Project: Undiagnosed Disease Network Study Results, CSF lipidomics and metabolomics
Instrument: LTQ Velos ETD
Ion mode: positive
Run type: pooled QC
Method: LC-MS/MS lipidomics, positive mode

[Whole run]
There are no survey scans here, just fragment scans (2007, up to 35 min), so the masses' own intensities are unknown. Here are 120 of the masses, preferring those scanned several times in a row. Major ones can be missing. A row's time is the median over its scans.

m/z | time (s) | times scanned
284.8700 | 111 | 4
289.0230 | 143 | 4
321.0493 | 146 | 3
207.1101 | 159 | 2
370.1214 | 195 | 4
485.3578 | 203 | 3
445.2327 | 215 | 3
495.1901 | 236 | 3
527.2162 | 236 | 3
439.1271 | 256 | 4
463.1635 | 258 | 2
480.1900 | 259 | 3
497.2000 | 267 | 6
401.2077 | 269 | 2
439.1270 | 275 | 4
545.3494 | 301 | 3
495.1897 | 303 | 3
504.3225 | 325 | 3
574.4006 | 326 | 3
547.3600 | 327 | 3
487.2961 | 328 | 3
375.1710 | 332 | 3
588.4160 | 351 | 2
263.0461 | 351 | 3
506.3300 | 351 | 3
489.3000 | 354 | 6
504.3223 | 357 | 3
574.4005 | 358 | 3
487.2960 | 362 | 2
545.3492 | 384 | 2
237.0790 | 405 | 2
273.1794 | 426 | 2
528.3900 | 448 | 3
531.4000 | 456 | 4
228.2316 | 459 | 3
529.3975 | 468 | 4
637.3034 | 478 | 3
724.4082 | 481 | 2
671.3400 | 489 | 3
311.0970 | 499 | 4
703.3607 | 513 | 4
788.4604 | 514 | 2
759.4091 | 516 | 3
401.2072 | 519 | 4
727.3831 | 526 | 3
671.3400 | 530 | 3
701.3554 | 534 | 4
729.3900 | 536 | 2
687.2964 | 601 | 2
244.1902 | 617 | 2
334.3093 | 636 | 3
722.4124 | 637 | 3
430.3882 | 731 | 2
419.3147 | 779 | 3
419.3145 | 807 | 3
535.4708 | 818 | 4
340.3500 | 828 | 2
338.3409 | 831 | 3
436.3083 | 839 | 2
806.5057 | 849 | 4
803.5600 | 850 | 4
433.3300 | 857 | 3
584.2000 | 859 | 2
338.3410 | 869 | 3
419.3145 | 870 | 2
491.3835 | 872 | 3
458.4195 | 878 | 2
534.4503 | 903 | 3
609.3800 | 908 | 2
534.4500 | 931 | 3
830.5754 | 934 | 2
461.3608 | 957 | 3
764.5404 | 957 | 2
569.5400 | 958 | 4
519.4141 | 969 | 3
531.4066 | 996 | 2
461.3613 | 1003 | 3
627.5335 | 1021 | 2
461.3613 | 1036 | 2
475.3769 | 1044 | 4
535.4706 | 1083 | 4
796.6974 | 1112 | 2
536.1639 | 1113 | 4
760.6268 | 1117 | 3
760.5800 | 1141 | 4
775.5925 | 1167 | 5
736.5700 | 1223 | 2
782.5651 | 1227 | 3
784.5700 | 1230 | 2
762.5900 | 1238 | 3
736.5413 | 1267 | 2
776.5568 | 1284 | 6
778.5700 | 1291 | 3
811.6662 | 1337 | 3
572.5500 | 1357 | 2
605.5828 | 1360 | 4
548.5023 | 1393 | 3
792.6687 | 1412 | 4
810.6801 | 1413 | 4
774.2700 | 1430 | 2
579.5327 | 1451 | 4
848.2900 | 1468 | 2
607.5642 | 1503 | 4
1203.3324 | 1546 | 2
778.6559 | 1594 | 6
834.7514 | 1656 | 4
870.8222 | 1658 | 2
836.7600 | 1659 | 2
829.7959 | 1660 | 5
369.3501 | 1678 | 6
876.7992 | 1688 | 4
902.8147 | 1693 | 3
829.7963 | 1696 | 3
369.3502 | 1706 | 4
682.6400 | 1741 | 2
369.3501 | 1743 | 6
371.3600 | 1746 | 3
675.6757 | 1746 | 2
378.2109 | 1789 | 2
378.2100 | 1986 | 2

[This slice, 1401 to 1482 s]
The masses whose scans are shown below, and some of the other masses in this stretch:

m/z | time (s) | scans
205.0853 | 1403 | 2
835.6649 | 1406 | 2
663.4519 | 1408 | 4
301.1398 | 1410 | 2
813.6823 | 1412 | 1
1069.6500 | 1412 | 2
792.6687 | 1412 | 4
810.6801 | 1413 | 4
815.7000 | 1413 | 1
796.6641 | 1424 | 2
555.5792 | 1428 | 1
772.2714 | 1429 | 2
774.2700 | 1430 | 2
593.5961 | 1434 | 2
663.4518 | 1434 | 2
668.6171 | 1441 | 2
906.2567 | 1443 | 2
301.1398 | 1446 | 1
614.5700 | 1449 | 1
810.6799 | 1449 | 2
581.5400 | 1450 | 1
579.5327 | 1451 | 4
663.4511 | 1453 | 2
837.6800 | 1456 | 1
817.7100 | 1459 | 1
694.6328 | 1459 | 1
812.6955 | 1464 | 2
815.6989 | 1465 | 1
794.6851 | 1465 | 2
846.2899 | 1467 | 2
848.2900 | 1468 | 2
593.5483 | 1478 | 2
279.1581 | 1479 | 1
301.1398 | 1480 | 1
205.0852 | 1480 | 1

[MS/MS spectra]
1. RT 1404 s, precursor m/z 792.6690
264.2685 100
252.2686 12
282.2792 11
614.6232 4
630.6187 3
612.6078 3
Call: Probably HexCer 42:2;O2, C48H91NO8, as [M+H-H2O]+.

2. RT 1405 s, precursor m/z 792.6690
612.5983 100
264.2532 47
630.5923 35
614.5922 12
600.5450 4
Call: Tentative composition C48H90NO7+. This scan alone may not settle the call.

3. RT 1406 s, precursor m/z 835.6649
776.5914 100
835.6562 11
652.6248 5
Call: Probably SM 42:2;O2, C47H93N2O6P, as [M+Na]+.

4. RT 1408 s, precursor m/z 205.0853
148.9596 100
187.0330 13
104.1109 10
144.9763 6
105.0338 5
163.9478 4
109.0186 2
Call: Tentative composition C12H13O3+. This scan alone may not settle the call. Much of the strong signal is not assigned to this ion.

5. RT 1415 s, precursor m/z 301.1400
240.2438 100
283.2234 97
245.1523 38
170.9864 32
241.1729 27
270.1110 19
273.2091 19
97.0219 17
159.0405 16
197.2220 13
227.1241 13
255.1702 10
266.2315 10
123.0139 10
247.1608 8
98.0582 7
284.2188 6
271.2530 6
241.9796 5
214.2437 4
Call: Tentative composition C16H22NaO4+. This scan alone may not settle the call.

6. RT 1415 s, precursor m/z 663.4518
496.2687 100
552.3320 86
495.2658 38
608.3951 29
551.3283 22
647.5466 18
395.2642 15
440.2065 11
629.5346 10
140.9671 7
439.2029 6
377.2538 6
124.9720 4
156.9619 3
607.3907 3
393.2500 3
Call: Tentatively Tris(2,4-di-tert-butylphenyl)phosphate, CC(C)(C)c1ccc(OP(=O)(Oc2ccc(C(C)(C)C)cc2C(C)(C)C)Oc2ccc(C(C)(C)C)cc2C(C)(C)C)c(C(C)(C)C)c1 (C42H63O4P, [M+H]+).

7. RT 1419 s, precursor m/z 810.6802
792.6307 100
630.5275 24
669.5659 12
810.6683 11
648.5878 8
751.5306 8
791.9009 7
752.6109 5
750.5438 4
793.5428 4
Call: Tentative composition C48H92NO8+. Much of the strong signal is not assigned to this ion.

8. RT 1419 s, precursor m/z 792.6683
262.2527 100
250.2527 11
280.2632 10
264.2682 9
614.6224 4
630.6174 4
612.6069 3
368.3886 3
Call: A weak lead: HexCer 42:2;O2, C48H91NO8, [M+H-H2O]+.

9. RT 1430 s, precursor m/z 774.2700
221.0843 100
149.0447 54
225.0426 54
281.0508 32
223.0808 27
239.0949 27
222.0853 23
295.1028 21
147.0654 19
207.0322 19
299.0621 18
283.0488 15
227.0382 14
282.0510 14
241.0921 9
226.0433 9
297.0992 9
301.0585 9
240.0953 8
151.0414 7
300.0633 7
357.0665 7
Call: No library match. No formula scored well. Low-mass fragments fit 149.0447 C5H9O5+, 147.0654 C6H11O4+.

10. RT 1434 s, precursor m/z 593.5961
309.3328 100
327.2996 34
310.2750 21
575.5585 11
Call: Tentative composition C38H77N2O2+. Much of the strong signal is not assigned to this ion.

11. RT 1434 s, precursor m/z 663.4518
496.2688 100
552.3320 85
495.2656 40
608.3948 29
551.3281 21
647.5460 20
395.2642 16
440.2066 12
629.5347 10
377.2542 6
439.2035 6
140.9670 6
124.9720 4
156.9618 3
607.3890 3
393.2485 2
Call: Tentatively Tris(2,4-di-tert-butylphenyl)phosphate, CC(C)(C)c1ccc(OP(=O)(Oc2ccc(C(C)(C)C)cc2C(C)(C)C)Oc2ccc(C(C)(C)C)cc2C(C)(C)C)c(C(C)(C)C)c1 (C42H63O4P, [M+H]+).

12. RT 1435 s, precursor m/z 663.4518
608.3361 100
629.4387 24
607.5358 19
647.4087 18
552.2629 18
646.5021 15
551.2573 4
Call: The ion is C42H64O4P+. This scan alone may not settle the call. Much of the strong signal is not assigned to this ion.

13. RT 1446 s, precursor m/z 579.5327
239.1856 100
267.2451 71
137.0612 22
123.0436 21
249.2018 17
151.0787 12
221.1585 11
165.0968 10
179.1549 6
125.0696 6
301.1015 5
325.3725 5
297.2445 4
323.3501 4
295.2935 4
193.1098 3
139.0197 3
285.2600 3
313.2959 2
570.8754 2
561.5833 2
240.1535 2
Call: The ion is C37H71O4+. This scan alone may not settle the call.

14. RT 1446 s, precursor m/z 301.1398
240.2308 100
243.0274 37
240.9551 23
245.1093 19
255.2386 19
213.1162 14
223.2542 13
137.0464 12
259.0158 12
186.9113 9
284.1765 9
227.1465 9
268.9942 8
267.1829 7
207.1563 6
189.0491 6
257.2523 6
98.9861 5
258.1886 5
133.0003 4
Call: Tentative composition C16H22NaO4+. This scan alone may not settle the call.

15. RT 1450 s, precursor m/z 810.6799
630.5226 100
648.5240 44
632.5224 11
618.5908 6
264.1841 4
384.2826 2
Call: Tentative composition C48H92NO8+. Much of the strong signal is not assigned to this ion.

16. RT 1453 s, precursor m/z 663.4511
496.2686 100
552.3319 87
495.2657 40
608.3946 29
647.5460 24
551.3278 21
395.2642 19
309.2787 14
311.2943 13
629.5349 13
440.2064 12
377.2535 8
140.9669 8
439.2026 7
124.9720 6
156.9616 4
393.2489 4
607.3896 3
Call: Tentatively Tris(2,4-di-tert-butylphenyl)phosphate, CC(C)(C)c1ccc(OP(=O)(Oc2ccc(C(C)(C)C)cc2C(C)(C)C)Oc2ccc(C(C)(C)C)cc2C(C)(C)C)c(C(C)(C)C)c1 (C42H63O4P, [M+H]+).

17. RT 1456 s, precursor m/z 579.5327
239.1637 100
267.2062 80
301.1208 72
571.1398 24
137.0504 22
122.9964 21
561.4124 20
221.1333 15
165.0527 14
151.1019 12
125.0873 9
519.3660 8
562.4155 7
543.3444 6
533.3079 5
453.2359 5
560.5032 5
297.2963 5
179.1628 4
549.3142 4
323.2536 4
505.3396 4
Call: The ion is C37H71O4+. This scan alone may not settle the call.

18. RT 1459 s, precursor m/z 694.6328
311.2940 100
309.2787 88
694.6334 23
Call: Tentative composition C43H84NO5+.

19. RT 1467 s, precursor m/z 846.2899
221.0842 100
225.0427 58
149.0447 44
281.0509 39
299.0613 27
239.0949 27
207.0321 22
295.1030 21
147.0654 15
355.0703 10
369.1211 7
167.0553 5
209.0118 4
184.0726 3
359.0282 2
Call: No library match. No formula scored well. Low-mass fragments fit 149.0447 C5H9O5+, 147.0654 C6H11O4+.

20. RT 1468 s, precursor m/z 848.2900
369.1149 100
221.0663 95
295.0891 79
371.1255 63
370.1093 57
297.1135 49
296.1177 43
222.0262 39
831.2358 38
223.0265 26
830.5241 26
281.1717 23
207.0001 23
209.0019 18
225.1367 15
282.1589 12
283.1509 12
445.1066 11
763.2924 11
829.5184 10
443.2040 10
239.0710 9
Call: Likely siloxane background ion. This scan alone may not settle the call.

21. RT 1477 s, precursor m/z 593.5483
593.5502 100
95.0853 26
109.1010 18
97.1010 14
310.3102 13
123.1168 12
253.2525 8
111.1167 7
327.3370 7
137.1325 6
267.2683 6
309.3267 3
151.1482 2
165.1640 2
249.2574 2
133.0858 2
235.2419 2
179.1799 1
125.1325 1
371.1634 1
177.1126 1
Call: Tentative composition C38H73O4+.

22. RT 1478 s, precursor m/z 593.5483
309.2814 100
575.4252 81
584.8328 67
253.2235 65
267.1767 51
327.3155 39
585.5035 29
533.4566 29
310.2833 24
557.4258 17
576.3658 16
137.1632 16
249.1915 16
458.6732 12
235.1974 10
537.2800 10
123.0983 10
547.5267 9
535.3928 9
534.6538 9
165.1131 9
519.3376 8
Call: Tentative composition C38H73O4+. This scan alone may not settle the call.

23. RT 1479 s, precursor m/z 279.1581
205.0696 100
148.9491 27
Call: Tentative composition C16H23O4+. Much of the strong signal is not assigned to this ion.

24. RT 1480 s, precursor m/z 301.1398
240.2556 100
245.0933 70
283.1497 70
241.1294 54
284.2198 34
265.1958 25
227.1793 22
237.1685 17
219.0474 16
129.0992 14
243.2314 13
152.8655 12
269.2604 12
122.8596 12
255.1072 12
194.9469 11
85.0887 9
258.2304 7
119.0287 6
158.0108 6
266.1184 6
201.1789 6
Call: Tentative composition C16H22NaO4+. This scan alone may not settle the call.

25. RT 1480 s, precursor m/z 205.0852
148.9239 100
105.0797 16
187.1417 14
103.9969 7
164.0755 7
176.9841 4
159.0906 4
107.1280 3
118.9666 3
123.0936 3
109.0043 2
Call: Tentative composition C12H13O3+. This scan alone may not settle the call. Much of the strong signal is not assigned to this ion.

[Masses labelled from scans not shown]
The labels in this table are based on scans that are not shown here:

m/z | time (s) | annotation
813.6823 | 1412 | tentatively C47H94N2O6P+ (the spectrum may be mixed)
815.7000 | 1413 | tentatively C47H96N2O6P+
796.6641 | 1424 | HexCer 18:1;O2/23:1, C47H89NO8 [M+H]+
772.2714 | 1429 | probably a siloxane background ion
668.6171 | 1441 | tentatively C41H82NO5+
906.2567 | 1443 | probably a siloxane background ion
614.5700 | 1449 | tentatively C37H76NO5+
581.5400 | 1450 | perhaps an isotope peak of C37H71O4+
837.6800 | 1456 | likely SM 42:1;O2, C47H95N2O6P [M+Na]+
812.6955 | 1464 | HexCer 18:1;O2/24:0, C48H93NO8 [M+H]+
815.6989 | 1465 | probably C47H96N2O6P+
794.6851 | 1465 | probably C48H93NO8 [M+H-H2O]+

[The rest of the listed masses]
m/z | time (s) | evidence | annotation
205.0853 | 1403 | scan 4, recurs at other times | tentatively C12H13O3+ (the spectrum may be mixed) (perhaps background, or a peak's tail)
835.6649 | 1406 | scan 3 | likely SM 42:2;O2, C47H93N2O6P [M+Na]+
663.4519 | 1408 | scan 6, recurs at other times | tentatively Tris(2,4-di-tert-butylphenyl)phosphate, C42H63O4P [M+H]+, usually a lab contaminant (perhaps background, or a peak's tail)
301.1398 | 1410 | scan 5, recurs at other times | tentatively C16H22NaO4+ (perhaps background, or a peak's tail)
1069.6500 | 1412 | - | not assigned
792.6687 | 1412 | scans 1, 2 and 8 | likely HexCer 42:2;O2, C48H91NO8 [M+H-H2O]+
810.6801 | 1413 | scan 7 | tentatively C48H92NO8+ (the spectrum may be mixed)
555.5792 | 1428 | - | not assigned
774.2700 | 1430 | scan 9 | not assigned
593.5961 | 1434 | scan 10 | tentatively C38H77N2O2+ (the spectrum may be mixed)
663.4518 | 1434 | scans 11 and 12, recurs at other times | tentatively Tris(2,4-di-tert-butylphenyl)phosphate, C42H63O4P [M+H]+, usually a lab contaminant (perhaps background, or a peak's tail)
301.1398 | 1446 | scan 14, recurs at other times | tentatively C16H22NaO4+ (perhaps background, or a peak's tail)
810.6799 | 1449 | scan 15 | tentatively C48H92NO8+ (the spectrum may be mixed)
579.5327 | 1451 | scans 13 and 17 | probably C37H71O4+
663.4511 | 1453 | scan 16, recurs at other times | tentatively Tris(2,4-di-tert-butylphenyl)phosphate, C42H63O4P [M+H]+, usually a lab contaminant (perhaps background, or a peak's tail)
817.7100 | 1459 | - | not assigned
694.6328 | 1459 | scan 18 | tentatively C43H84NO5+
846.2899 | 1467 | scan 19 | not assigned
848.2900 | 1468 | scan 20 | probably a siloxane background ion
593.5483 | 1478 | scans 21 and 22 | tentatively C38H73O4+
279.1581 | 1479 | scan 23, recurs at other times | tentatively C16H23O4+ (the spectrum may be mixed) (perhaps background, or a peak's tail)
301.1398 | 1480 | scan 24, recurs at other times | tentatively C16H22NaO4+ (perhaps background, or a peak's tail)
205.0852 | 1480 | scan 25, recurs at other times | tentatively C12H13O3+ (the spectrum may be mixed) (perhaps background, or a peak's tail)